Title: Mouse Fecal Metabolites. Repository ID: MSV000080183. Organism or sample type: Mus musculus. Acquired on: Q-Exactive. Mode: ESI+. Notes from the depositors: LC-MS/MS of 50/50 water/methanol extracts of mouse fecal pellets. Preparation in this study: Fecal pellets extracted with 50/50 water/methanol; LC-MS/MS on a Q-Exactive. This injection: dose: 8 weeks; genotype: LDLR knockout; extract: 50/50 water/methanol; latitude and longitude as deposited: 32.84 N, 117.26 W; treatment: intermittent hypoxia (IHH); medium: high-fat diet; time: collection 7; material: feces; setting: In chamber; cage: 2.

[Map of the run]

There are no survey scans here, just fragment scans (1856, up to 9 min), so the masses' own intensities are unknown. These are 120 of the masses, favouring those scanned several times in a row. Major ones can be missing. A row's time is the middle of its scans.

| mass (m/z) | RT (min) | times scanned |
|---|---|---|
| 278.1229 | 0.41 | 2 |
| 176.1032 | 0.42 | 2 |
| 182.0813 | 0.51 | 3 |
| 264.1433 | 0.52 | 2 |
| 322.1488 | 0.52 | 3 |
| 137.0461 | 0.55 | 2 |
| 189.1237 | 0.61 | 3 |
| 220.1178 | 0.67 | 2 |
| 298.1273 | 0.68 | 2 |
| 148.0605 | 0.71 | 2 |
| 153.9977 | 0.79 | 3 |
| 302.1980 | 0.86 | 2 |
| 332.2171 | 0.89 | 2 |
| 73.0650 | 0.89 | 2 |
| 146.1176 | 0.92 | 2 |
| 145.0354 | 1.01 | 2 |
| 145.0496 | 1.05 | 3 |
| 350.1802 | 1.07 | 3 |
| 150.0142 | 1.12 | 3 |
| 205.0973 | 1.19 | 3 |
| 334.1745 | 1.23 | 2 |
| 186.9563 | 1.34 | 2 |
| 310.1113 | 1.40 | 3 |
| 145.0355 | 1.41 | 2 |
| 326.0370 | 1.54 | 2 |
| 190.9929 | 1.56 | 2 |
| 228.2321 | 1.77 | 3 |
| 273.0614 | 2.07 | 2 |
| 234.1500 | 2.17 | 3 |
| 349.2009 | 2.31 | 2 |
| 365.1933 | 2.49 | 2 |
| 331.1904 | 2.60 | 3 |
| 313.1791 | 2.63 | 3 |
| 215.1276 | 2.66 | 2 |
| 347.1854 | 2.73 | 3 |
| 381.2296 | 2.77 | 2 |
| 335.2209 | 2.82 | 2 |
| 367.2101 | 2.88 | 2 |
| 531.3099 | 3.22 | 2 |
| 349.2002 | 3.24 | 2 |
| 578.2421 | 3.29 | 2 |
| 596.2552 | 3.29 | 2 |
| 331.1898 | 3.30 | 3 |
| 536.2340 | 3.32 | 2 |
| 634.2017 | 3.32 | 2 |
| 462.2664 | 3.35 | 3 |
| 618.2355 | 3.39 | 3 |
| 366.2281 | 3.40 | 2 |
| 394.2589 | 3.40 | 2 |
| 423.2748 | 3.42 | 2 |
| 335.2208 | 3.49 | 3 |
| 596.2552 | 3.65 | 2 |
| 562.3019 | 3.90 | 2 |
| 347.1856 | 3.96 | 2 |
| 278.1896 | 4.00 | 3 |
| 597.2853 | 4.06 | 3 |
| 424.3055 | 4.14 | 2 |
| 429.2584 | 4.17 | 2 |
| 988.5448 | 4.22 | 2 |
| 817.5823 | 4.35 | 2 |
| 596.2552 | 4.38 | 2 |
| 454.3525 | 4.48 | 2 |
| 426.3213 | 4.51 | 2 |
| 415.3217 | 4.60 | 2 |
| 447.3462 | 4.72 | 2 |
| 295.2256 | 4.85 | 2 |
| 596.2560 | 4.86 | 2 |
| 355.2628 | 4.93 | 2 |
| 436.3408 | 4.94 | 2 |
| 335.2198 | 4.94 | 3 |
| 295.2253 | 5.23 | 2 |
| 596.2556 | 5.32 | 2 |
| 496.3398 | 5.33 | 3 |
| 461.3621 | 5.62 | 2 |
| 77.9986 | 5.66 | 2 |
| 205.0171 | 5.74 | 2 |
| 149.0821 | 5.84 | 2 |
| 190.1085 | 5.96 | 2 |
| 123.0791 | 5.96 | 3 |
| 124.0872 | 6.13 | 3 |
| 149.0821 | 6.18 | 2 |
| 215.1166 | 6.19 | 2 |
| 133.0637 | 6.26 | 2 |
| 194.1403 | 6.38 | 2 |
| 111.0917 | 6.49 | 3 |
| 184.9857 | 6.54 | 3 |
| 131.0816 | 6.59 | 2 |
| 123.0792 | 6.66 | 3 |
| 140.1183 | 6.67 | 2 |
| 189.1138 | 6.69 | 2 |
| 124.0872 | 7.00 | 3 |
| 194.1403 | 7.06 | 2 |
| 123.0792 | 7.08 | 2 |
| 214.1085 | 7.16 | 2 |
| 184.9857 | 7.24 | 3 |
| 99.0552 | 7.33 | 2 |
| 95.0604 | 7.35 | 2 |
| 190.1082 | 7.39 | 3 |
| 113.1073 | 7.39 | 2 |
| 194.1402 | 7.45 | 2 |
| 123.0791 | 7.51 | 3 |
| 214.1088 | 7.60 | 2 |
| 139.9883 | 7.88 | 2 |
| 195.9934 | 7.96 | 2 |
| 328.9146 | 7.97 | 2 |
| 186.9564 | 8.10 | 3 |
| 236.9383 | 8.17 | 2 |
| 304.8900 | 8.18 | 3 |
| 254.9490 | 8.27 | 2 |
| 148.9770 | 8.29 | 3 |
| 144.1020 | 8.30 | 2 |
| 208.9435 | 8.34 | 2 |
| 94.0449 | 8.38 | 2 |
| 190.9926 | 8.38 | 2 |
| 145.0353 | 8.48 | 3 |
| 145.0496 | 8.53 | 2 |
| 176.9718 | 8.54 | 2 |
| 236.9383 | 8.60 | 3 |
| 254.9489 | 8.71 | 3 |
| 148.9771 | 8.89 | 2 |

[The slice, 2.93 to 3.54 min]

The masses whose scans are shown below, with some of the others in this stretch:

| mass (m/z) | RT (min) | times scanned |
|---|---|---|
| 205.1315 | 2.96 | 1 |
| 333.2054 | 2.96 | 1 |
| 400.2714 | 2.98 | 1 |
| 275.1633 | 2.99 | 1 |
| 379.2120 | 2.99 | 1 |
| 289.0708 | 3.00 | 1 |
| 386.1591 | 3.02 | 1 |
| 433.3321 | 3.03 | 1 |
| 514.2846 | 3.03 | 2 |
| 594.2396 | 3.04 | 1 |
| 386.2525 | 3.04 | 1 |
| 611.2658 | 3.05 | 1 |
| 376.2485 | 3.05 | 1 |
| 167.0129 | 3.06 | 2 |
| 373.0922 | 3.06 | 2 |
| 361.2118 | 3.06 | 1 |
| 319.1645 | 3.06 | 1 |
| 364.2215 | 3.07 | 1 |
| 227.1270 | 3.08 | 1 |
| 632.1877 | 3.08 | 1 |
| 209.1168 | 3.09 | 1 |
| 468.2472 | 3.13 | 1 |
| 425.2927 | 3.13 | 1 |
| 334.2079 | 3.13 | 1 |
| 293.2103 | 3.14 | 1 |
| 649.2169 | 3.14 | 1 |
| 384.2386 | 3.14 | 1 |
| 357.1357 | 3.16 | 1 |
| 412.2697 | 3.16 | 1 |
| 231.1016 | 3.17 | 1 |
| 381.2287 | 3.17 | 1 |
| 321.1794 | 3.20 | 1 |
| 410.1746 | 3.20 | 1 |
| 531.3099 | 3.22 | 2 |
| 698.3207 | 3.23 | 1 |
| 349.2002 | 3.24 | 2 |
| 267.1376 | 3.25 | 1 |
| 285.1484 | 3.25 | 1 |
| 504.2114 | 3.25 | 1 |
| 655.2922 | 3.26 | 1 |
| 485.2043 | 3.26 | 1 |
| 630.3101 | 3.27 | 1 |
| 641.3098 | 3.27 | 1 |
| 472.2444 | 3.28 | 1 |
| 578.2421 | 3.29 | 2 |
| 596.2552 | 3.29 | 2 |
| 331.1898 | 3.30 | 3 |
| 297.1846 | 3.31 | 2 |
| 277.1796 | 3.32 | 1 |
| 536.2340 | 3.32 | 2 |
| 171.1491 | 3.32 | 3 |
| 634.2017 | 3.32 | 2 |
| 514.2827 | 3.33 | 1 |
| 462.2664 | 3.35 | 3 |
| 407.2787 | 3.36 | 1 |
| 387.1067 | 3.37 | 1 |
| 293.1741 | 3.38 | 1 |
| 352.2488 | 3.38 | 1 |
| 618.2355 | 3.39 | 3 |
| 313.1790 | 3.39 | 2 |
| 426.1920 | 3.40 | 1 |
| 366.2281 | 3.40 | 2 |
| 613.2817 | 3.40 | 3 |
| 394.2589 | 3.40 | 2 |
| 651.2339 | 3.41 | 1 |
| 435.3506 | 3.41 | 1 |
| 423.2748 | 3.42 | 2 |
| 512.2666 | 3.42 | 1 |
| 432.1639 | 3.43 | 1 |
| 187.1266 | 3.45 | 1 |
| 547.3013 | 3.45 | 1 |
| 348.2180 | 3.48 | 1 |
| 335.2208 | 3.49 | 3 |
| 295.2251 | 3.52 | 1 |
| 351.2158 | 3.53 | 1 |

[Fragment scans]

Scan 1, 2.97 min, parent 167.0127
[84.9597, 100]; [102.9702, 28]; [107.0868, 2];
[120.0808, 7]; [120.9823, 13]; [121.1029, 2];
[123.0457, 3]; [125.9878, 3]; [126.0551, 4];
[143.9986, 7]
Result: Reads as inorganic or metal-containing ion. (p = 0.80)

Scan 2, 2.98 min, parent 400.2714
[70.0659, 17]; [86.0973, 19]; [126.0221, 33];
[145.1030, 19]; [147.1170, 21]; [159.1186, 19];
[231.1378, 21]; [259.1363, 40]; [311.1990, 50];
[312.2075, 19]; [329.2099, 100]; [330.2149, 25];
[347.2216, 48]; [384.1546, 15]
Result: C21H38NO6+; most likely C21H34O6 as [M+NH4]+. No structure assigned. This scan alone may not settle the call. (p = 0.72).
Annotated peaks:
147.1170 = C11H15+
311.1990 = C21H27O2+
312.2075 = C21H28O2+•
329.2099 = C21H29O3+
347.2216 = C21H31O4+ loss of 2 H2O + NH3

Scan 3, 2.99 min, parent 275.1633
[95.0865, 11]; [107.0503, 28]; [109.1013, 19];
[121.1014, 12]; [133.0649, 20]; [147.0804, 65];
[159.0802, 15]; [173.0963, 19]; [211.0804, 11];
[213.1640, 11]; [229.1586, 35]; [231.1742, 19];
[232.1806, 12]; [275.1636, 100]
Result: Tentatively Podocarpic acid, CC1(C(=O)O)CCCC2(C)c3cc(O)ccc3CCC12 (C17H22O3, [M+H]+). (p = 0.53).
Annotated peaks:
95.0865 = C7H11+
109.1013 = C8H13+
121.1014 = C9H13+
133.0649 = C9H9O+
147.0804 = C10H11O+
159.0802 = C11H11O+
173.0963 = C12H13O+
213.1640 = C16H21+ loss of CH2O3
229.1586 = C16H21O+ loss of CH2O2
231.1742 = C16H23O+ loss of CO2
275.1636 = C17H23O3+ precursor
Possible structures for C17H22O3 [M+H]+ (probability):
53% Podocarpic acid, CC1(C(=O)O)CCCC2(C)c3cc(O)ccc3CCC12
16% 13-Hydroxy-8,11,13-podocarpatrien-18-oic acid, CC1(C(=O)O)CCCC2(C)c3ccc(O)cc3CCC12
31% none of these

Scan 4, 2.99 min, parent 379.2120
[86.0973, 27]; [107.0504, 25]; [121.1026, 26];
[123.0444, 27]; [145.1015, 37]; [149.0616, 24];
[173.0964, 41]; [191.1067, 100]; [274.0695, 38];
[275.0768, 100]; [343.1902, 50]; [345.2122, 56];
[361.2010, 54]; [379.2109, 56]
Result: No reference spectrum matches. No formula scored well. Losses from the precursor: H2O to 361.2010, 2 H2O to 343.1902. By mass alone: 145.1015 C11H13+, 123.0444 C7H7O2+, 86.0973 C5H12N+.

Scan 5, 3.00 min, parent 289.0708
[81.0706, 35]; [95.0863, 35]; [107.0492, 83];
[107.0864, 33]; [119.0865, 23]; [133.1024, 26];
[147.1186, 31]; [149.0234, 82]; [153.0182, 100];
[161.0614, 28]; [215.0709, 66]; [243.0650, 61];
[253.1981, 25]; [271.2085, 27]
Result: Tentatively Dihydrokaempferol, O=C1c2c(O)cc(O)cc2OC(c2ccc(O)cc2)C1O (C15H12O6, [M+H]+).

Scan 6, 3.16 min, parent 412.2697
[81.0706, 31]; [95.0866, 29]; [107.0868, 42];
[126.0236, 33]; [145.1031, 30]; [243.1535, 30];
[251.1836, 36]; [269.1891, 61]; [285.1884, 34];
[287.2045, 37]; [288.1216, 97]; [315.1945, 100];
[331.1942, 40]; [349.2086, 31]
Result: Ion formula probably C22H38NO6+. Another ion of the same compound would help confirm this. Much of the strong signal is not assigned to this ion.

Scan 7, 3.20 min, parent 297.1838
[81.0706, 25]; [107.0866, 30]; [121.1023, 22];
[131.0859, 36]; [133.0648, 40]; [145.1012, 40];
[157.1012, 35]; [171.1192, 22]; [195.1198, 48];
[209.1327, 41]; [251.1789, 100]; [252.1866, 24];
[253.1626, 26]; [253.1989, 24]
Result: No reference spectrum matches. No formula scored well. Losses from the precursor: CH2O2 to 251.1789. By mass alone: 157.1012 C12H13+, 145.1012 C11H13+, 131.0859 C10H11+, 81.0706 C6H9+.

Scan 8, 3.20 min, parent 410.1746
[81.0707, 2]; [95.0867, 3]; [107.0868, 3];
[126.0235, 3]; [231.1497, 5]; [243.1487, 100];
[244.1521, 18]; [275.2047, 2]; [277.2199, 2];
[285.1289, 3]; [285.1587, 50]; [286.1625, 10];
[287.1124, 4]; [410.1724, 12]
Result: Ion formula probably C19H28N3O5S+. (p = 0.58).
Annotated peaks:
231.1497 = C14H19N2O+
243.1487 = C15H19N2O+
285.1587 = C17H21N2O2+
410.1724 = C19H28N3O5S+ precursor

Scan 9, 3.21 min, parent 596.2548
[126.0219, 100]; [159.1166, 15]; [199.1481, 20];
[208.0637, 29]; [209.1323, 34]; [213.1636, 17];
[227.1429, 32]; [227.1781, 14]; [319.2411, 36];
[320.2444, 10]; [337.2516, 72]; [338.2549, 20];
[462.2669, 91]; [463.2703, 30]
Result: [M+H]+ of C26H45NO10S2; a weak lead is 3-Sulfocholyltaurine, CC(CCC(=O)NCCS(=O)(=O)O)C1CCC2C3C(O)CC4CC(OS(=O)(=O)O)CCC4(C)C3CC(O)C12C or something close to it. (p = 0.52). Class: Steroids and steroid derivatives.
Annotated peaks:
126.0219 = C2H8NO3S+
159.1166 = C12H15+
199.1481 = C15H19+
208.0637 = C7H14NO4S+
209.1323 = C16H17+
213.1636 = C16H21+
227.1429 = C16H19O+
227.1781 = C17H23+
319.2411 = C24H31+
337.2516 = C24H33O+
462.2669 = C22H40NO9+
Possible structures for C26H45NO10S2 [M+H]+ (probability):
40% 3-Sulfocholyltaurine, CC(CCC(=O)NCCS(=O)(=O)O)C1CCC2C3C(O)CC4CC(OS(=O)(=O)O)CCC4(C)C3CC(O)C12C
13% CC(CCC(=O)NCCS(=O)(=O)O)C1CCC2C3C(OS(=O)(=O)O)CC4CC(O)CCC4(C)C3CC(O)C12C
6% CC(CCC(=O)NCCS(=O)(=O)O)C1CCC2C3C(OS(=O)(=O)O)C(O)C4CC(O)CCC4(C)C3CCC12C
41% none of these

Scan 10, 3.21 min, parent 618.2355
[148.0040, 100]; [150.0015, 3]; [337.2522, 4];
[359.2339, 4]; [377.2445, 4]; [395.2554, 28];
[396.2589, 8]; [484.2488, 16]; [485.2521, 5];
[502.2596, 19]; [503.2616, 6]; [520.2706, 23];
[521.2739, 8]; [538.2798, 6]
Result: [M+Na]+ of C26H45NO10S2; a weak lead is 3-Sulfocholyltaurine, CC(CCC(=O)NCCS(=O)(=O)O)C1CCC2C3C(O)CC4CC(OS(=O)(=O)O)CCC4(C)C3CC(O)C12C or something close to it. (p = 0.52). Class: Steroids and steroid derivatives.
Annotated peaks:
148.0040 = C2H7NNaO3S+
520.2706 = C26H43NNaO6S+ loss of H2O4S
538.2798 = C26H45NNaO7S+ loss of SO3
Possible structures for C26H45NO10S2 [M+Na]+ (probability):
14% 3-Sulfocholyltaurine, CC(CCC(=O)NCCS(=O)(=O)O)C1CCC2C3C(O)CC4CC(OS(=O)(=O)O)CCC4(C)C3CC(O)C12C
9% CC(CCC(=O)NCCS(=O)(=O)O)C1CCC2C3C(OS(=O)(=O)O)CC4CC(O)CCC4(C)C3CC(O)C12C
7% CC(CCC(=O)NCCS(=O)(=O)O)C1CCC2C3C(OS(=O)(=O)O)C(O)C4CC(O)CCC4(C)C3CCC12C
70% none of these

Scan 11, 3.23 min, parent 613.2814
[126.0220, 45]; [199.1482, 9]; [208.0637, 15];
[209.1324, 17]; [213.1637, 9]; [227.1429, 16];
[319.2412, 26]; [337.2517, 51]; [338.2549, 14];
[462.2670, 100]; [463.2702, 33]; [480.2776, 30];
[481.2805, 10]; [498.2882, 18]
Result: [M+NH4]+ of C26H45NO10S2; a weak lead is 3-Sulfocholyltaurine, CC(CCC(=O)NCCS(=O)(=O)O)C1CCC2C3C(O)CC4CC(OS(=O)(=O)O)CCC4(C)C3CC(O)C12C or something close to it. (p = 0.52). Class: Steroids and steroid derivatives.
Annotated peaks:
126.0220 = C2H8NO3S+
199.1482 = C15H19+
208.0637 = C7H14NO4S+
213.1637 = C16H21+
227.1429 = C16H19O+
462.2670 = C22H40NO9+
480.2776 = C22H42NO10+
Possible structures for C26H45NO10S2 [M+NH4]+ (probability):
28% 3-Sulfocholyltaurine, CC(CCC(=O)NCCS(=O)(=O)O)C1CCC2C3C(O)CC4CC(OS(=O)(=O)O)CCC4(C)C3CC(O)C12C
14% CC(CCC(=O)NCCS(=O)(=O)O)C1CCC2C3C(OS(=O)(=O)O)CC4CC(O)CCC4(C)C3CC(O)C12C
3% CC(CCC(=O)NCCS(=O)(=O)O)C1CCC2C3C(O)CC4CC(O)CCC4(C)C3CC(OS(=O)(=O)O)C12C (in silico)
55% none of these

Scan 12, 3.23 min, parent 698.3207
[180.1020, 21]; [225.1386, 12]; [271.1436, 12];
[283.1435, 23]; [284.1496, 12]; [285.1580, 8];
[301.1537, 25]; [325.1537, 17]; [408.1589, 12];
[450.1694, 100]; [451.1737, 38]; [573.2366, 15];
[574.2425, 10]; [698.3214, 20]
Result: C35H48N5O8S+; most likely C35H47N5O8S as [M+H]+. No structure assigned. (p = 0.85). Class: Tetrapyrroles and derivatives.
Annotated peaks:
180.1020 = C10H14NO2+
408.1589 = C19H26N3O5S+
450.1694 = C21H28N3O6S+
573.2366 = C28H37N4O7S+
574.2425 = C33H36NO8+
698.3214 = C35H48N5O8S+ precursor

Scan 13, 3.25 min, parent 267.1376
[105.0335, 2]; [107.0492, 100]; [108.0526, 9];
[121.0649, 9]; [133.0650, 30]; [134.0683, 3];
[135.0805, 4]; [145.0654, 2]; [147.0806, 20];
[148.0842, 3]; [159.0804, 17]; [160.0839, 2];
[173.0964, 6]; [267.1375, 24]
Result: C18H19O2+; most likely C18H18O2 as [M+H]+. No structure assigned. (p = 0.79).
Annotated peaks:
107.0492 = C7H7O+
121.0649 = C8H9O+
133.0650 = C9H9O+
135.0805 = C9H11O+
147.0806 = C10H11O+
159.0804 = C11H11O+
173.0964 = C12H13O+ loss of C6H6O
267.1375 = C18H19O2+ precursor
Possible structures for C18H18O2 [M+H]+ (probability):
8% 4b,5,6,10b,11,12-hexahydrochrysene-2,8-diol, Oc1ccc2c(c1)CCC1c3ccc(O)cc3CCC21
5% Oc1ccc2c(c1)CCC1(C2)Cc2ccc(O)cc2C1
4% Oc1ccc2c(c1)CC1(CC2)Cc2ccc(O)cc2C1
83% none of these

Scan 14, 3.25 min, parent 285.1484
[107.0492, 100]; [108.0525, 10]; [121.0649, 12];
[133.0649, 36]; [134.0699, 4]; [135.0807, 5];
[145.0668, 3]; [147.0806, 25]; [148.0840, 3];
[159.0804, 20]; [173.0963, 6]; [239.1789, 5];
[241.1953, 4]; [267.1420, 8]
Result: Enterodiol, C18H22O4, [M+H-H2O]+, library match (level 2). SMILES OCC(Cc1cccc(O)c1)C(CO)Cc1cccc(O)c1. Compound class: Lignans, neolignans and related compounds / Dibenzylbutane lignans.
Annotated peaks:
107.0492 = C7H7O+ (piece *Cc1cccc(O)c1)
121.0649 = C8H9O+
133.0649 = C9H9O+
135.0807 = C9H11O+
147.0806 = C10H11O+
159.0804 = C11H11O+
173.0963 = C12H13O+

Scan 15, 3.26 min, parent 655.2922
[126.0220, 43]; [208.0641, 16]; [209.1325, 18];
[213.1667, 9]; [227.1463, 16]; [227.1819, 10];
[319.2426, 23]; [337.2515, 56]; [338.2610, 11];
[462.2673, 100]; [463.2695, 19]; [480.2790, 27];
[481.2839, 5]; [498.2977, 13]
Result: C28H51N2O11S2+; most likely C28H47NO11S2 as [M+NH4]+. No structure assigned. (p = 0.75). Class: Steroids and steroid derivatives.
Annotated peaks:
126.0220 = C2H8NO3S+
208.0641 = C7H14NO4S+
213.1667 = C13H25S+
227.1463 = C13H23OS+
227.1819 = C14H27S+
338.2610 = C24H34O+•

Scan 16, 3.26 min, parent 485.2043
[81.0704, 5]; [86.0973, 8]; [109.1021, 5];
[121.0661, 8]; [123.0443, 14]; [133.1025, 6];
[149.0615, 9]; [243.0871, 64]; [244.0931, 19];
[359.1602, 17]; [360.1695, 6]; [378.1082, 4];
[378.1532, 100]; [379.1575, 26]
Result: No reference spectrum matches. No formula scored well. By mass alone: 123.0443 C7H7O2+, 109.1021 C8H13+, 86.0973 C5H12N+.

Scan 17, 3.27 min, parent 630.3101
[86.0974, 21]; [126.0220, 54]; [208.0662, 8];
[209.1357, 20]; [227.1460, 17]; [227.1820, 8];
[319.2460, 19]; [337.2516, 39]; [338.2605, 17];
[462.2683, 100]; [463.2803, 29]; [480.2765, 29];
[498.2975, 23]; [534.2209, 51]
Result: Ion formula probably C26H52N3O10S2+. Another ion of the same compound would help confirm this. (p = 0.75).
Annotated peaks:
86.0974 = C5H12N+
126.0220 = C2H8NO3S+
209.1357 = C13H21S+
227.1460 = C13H23OS+
227.1820 = C14H27S+
463.2803 = C25H39N2O6+
480.2765 = C21H42N3O7S+
498.2975 = C25H44N3O5S+
534.2209 = C24H40NO8S2+

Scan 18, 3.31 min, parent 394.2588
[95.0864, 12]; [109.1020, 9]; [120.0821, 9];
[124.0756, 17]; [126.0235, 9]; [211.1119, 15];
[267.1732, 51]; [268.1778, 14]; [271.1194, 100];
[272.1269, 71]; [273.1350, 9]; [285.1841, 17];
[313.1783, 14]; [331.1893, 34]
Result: C22H36NO5+; most likely C22H32O5 as [M+NH4]+. No structure assigned. Much of the strong signal is not assigned to this ion.

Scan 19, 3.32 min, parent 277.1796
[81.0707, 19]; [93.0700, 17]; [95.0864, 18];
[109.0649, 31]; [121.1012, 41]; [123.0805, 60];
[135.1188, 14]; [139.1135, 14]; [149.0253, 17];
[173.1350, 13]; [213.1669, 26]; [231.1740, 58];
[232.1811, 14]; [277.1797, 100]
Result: Tentatively 13-Keto-8(14)-Podocarpen-18-oic acid, CC1(C(=O)O)CCCC2(C)C3CCC(=O)C=C3CCC12 (C17H24O3, [M+H]+). (p = 0.58).
Annotated peaks:
81.0707 = C6H9+
93.0700 = C7H9+
95.0864 = C7H11+
109.0649 = C7H9O+
121.1012 = C9H13+
123.0805 = C8H11O+
231.1740 = C16H23O+ loss of CH2O2
232.1811 = C16H24O+•
277.1797 = C17H25O3+ precursor
Possible structures for C17H24O3 [M+H]+ (probability):
58% 13-Keto-8(14)-Podocarpen-18-oic acid, CC1(C(=O)O)CCCC2(C)C3CCC(=O)C=C3CCC12
42% none of these

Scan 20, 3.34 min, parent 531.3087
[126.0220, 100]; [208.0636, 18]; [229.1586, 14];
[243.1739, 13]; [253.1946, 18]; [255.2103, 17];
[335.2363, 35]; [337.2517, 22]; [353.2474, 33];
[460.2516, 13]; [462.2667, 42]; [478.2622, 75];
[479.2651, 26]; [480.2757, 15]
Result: Ion formula probably C26H47N2O7S+. (p = 0.67).
Annotated peaks:
126.0220 = C2H8NO3S+
208.0636 = C7H14NO4S+
229.1586 = C16H21O+
243.1739 = C17H23O+
253.1946 = C19H25+
255.2103 = C19H27+
460.2516 = C26H38NO4S+
478.2622 = C26H40NO5S+ loss of 2 H2O + NH3
Possible structures for C26H43NO7S [M+NH4]+ (probability):
14% CC(CCC(=O)NCCS(=O)(=O)O)C1CCC2C3C(=O)C(O)C4CC(O)CCC4(C)C3CCC12C (in silico)
86% none of these

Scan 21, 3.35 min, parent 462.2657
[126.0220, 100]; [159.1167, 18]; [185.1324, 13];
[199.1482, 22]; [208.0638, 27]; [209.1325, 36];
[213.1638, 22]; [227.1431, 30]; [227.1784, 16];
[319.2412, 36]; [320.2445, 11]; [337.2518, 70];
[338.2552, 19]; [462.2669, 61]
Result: Ion formula probably C26H40NO4S+. (p = 0.64).
Annotated peaks:
126.0220 = C2H8NO3S+
159.1167 = C12H15+
185.1324 = C14H17+
199.1482 = C15H19+
208.0638 = C7H14NO4S+
209.1325 = C16H17+
213.1638 = C16H21+
227.1431 = C16H19O+
227.1784 = C17H23+
319.2412 = C24H31+
337.2518 = C24H33O+
462.2669 = C26H40NO4S+ precursor

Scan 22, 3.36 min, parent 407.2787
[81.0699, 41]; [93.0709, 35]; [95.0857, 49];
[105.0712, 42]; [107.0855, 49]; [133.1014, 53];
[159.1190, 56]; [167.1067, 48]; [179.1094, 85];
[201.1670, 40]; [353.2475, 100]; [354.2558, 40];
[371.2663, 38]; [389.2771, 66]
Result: Composition C24H39O5+; not identified further. This scan alone may not settle the call. Much of the strong signal is not assigned to this ion.

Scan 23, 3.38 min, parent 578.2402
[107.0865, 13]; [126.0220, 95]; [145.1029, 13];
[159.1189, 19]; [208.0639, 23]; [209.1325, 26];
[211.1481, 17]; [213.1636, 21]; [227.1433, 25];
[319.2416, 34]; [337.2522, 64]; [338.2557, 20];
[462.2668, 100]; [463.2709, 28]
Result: Elutes with scan 9, and together they fit one molecule, C26H45NO10S2, as [M+H]+ there and [M+H-H2O]+ here. [M+H-H2O]+ of C26H45NO10S2; a weak lead is 3-Sulfocholyltaurine, CC(CCC(=O)NCCS(=O)(=O)O)C1CCC2C3C(O)CC4CC(OS(=O)(=O)O)CCC4(C)C3CC(O)C12C or something close to it. (p = 0.52).
Annotated peaks:
107.0865 = C8H11+
126.0220 = C2H8NO3S+
208.0639 = C7H14NO4S+
209.1325 = C16H17+
211.1481 = C16H19+
213.1636 = C16H21+
227.1433 = C16H19O+
319.2416 = C24H31+
337.2522 = C24H33O+
462.2668 = C22H40NO9+
Possible structures (probability):
20% 3-Sulfocholyltaurine, CC(CCC(=O)NCCS(=O)(=O)O)C1CCC2C3C(O)CC4CC(OS(=O)(=O)O)CCC4(C)C3CC(O)C12C as [M+H-H2O]+
7% CC(CCC(=O)NCCS(=O)(=O)O)C1CCC2C3C(OS(=O)(=O)O)CC4CC(O)CCC4(C)C3CC(O)C12C as [M+H-H2O]+
6% CC(CCC(=O)NCCS(=O)(=O)O)C1CCC2C3C(O)C=C4CC(OS(=O)(=O)O)CCC4(C)C3CCC12C as [M+H]+
67% none of these

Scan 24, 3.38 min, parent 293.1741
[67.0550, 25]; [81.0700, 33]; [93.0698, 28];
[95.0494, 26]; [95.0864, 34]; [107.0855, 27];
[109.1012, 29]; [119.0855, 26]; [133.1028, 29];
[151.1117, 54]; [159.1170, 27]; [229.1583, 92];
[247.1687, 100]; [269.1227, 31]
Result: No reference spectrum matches. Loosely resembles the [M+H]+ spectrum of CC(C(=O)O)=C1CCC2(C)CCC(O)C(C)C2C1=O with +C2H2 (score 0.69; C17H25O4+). Formula candidates: C17H25O4+, score 0.82. The first would be C17H24O4 as [M+H]+. If C17H25O4+: fragment formulas: 247.1687 C16H23O2+, 229.1583 C16H21O+, 159.1170 C12H15+, 151.1117 C10H15O+, 119.0855 C9H11+, 109.1012 C8H13+, 107.0855 C8H11+, 95.0864 C7H11+, 95.0494 C6H7O+, 93.0698 C7H9+, 81.0700 C6H9+, 67.0550 C5H7+. Losses from the precursor: CH2O2 to 247.1687, CH2O2 + H2O to 229.1583.

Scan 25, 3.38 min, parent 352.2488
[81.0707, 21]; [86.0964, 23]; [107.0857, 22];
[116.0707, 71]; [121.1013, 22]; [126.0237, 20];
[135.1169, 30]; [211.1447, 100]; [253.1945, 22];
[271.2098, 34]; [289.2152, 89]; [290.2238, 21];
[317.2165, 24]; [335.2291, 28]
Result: Ion formula probably C20H34NO4+.

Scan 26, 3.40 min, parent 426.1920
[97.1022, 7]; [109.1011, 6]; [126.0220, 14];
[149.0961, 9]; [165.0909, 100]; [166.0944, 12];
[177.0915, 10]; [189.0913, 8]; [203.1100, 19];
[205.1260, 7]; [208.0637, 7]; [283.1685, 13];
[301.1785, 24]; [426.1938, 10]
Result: C21H32NO6S+; most likely C21H31NO6S as [M+H]+. No structure assigned. (p = 0.83).
Annotated peaks:
109.1011 = C8H13+
126.0220 = C2H8NO3S+
149.0961 = C10H13O+
165.0909 = C10H13O2+
177.0915 = C11H13O2+
189.0913 = C12H13O2+
203.1100 = C10H19O2S+
205.1260 = C10H21O2S+
208.0637 = C7H14NO4S+
283.1685 = C19H23O2+
301.1785 = C19H25O3+
426.1938 = C21H32NO6S+ precursor

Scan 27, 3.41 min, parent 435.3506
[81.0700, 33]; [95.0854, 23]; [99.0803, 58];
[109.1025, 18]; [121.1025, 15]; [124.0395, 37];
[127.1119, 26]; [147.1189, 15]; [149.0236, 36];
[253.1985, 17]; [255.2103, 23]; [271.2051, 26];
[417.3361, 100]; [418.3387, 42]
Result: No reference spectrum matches. No formula scored well. By mass alone: 95.0854 C7H11+, 81.0700 C6H9+.

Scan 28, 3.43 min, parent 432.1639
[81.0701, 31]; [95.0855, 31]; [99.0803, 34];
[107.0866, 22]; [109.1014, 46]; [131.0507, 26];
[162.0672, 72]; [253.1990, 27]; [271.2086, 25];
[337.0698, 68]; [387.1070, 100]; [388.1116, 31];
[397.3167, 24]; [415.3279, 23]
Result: Composition C22H26NO8+; not identified further. This scan alone may not settle the call. (p = 0.97).
Annotated peaks:
81.0701 = C6H9+
95.0855 = C7H11+
99.0803 = C6H11O+
107.0866 = C8H11+
109.1014 = C8H13+
162.0672 = C10H10O2+•
337.0698 = C19H13O6+
387.1070 = C20H19O8+ loss of C2H7N

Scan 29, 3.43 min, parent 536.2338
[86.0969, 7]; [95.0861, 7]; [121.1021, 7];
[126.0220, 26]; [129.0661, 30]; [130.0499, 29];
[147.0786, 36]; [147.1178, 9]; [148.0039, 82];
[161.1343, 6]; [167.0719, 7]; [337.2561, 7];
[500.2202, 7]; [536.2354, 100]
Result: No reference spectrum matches. No formula scored well. By mass alone: 147.1178 C11H15+, 130.0499 C5H8NO3+, 121.1021 C9H13+, 95.0861 C7H11+, 86.0969 C5H12N+.

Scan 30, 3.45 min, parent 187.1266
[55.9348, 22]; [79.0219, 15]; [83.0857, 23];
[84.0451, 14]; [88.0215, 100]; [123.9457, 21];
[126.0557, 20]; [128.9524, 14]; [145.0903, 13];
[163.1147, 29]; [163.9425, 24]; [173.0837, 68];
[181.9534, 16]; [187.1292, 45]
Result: Ion formula probably C9H19N2S+. The call may need more than this one scan. Much of the strong signal is not assigned to this ion.

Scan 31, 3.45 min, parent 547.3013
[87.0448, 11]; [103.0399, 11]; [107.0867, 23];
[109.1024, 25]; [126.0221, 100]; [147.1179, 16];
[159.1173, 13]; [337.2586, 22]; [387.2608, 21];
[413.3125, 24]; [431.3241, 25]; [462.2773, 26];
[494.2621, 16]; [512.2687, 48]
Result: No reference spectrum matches. No formula scored well. By mass alone: 159.1173 C12H15+, 103.0399 C4H7O3+, 87.0448 C4H7O2+.

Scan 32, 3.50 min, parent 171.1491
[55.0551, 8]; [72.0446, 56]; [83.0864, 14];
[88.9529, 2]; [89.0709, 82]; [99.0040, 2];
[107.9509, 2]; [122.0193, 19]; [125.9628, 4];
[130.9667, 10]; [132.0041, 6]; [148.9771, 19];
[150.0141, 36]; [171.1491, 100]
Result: Tentatively 3-Cyclohexyl-1,1-dimethylurea, CN(C)C(=O)NC1CCCCC1 (C9H18N2O, [M+H]+). (p = 0.63). Class: Organic carbonic acids and derivatives.
Annotated peaks:
55.0551 = C4H7+
72.0446 = C3H6NO+ loss of C6H13N
83.0864 = C6H11+ loss of C3H8N2O
89.0709 = C3H9N2O+ loss of C6H10
171.1491 = C9H19N2O+ precursor
Possible structures for C9H18N2O [M+H]+ (probability):
63% 3-Cyclohexyl-1,1-dimethylurea, CN(C)C(=O)NC1CCCCC1
37% none of these

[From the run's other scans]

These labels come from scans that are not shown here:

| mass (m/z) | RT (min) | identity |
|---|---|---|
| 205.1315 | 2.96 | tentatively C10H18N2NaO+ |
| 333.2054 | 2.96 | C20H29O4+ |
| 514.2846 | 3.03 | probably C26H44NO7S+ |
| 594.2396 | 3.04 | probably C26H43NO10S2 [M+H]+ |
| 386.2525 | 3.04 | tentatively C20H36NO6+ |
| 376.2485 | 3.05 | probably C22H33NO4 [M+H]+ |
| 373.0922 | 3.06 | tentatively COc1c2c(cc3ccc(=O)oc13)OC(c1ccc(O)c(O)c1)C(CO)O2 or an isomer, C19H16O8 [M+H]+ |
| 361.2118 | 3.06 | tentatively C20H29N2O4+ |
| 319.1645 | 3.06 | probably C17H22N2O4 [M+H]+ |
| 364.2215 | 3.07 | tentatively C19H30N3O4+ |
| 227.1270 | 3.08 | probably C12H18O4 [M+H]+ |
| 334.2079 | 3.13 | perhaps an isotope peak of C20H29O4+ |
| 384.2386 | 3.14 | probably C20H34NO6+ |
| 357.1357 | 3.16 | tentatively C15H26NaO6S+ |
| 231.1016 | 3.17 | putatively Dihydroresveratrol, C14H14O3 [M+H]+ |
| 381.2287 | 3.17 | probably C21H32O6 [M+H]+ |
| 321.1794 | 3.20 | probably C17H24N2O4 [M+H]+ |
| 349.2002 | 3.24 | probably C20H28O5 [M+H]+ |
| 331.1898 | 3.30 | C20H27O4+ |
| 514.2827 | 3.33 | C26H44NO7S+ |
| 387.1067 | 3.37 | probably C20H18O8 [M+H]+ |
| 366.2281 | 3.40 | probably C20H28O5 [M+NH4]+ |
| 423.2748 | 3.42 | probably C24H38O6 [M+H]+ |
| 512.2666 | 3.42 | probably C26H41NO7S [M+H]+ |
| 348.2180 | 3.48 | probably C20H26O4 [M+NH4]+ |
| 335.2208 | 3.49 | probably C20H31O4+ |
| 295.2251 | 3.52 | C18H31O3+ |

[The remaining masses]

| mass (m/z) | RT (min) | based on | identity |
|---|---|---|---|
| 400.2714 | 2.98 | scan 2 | probably C21H34O6 [M+NH4]+ |
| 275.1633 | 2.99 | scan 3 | tentatively Podocarpic acid, C17H22O3 [M+H]+ |
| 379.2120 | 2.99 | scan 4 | no label |
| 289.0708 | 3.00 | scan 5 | tentatively Dihydrokaempferol, C15H12O6 [M+H]+ |
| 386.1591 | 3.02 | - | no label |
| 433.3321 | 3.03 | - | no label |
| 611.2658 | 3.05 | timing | probably [M+NH4]+ of the molecule that gives 594.2396 (C26H43NO10S2) |
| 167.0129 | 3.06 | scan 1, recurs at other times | probably an inorganic or metal-containing ion (perhaps background, or a peak's tail) |
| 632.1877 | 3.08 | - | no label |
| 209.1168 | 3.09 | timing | probably [M+H-H2O]+ of the molecule that gives 227.1270 (C12H18O4) |
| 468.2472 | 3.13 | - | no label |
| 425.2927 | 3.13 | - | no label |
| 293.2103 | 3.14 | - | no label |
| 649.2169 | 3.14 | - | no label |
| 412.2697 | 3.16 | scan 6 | tentatively C22H38NO6+ (the spectrum may be mixed) |
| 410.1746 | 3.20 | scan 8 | tentatively C19H28N3O5S+ |
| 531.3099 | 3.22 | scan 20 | tentatively C26H47N2O7S+ |
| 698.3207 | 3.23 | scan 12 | probably C35H47N5O8S [M+H]+ |
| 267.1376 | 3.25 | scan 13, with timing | probably [M+H-2H2O]+ of the molecule that gives 285.1484 (putatively Enterodiol) |
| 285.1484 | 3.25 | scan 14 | putatively Enterodiol, C18H22O4 [M+H-H2O]+ |
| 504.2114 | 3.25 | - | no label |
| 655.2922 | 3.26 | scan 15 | probably C28H47NO11S2 [M+NH4]+ |
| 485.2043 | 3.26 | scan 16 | no label |
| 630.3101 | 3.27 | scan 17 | tentatively C26H52N3O10S2+ |
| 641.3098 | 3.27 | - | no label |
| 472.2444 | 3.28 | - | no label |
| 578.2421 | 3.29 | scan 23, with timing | probably [M+H-H2O]+ of the molecule that gives 596.2552 (tentatively 3-Sulfocholyltaurine or an isomer) |
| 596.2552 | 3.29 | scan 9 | tentatively 3-Sulfocholyltaurine or an isomer, C26H45NO10S2 [M+H]+ |
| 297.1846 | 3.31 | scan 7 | no label |
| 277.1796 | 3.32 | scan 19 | tentatively 13-Keto-8(14)-Podocarpen-18-oic acid, C17H24O3 [M+H]+ |
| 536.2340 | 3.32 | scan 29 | no label |
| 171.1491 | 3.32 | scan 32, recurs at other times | tentatively 3-Cyclohexyl-1,1-dimethylurea, C9H18N2O [M+H]+ (perhaps background, or a peak's tail) |
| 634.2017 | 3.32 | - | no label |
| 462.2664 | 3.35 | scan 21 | tentatively C26H40NO4S+ |
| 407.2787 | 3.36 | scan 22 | probably C24H39O5+ (the spectrum may be mixed) |
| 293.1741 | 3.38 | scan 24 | no label |
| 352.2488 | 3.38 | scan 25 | tentatively C20H34NO4+ |
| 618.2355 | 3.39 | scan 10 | tentatively 3-Sulfocholyltaurine or an isomer, C26H45NO10S2 [M+Na]+ |
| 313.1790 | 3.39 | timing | probably [M+H-2H2O]+ of the molecule that gives 366.2281 (C20H28O5) |
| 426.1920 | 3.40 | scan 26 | probably C21H31NO6S [M+H]+ |
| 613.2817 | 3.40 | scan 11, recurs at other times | tentatively 3-Sulfocholyltaurine or an isomer, C26H45NO10S2 [M+NH4]+ (perhaps background, or a peak's tail) |
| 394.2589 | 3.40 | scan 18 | probably C22H32O5 [M+NH4]+ (the spectrum may be mixed) |
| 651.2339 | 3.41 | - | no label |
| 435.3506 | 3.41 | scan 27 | no label |
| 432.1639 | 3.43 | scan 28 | probably C22H26NO8+ |
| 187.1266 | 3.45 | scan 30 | tentatively C9H19N2S+ (the spectrum may be mixed) |
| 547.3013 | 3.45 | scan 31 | no label |
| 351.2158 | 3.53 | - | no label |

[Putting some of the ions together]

- At 3.04 min, 2 masses probably come from one molecule, C26H43NO10S2: 594.2396 [M+H]+ and 611.2658 [M+NH4]+.
- At 3.08 min, 2 masses probably come from one molecule, C12H18O4: 227.1270 [M+H]+ and 209.1168 [M+H-H2O]+.
- At 3.25 min, 2 masses probably come from one molecule, putatively Enterodiol (C18H22O4): 285.1484 [M+H-H2O]+ and 267.1376 [M+H-2H2O]+.
- At 3.29 min, 2 masses probably come from one molecule, tentatively 3-Sulfocholyltaurine or an isomer (C26H45NO10S2): 596.2552 [M+H]+ and 578.2421 [M+H-H2O]+.
- At 3.40 min, 2 masses probably come from one molecule, C20H28O5: 366.2281 [M+NH4]+ and 313.1790 [M+H-2H2O]+.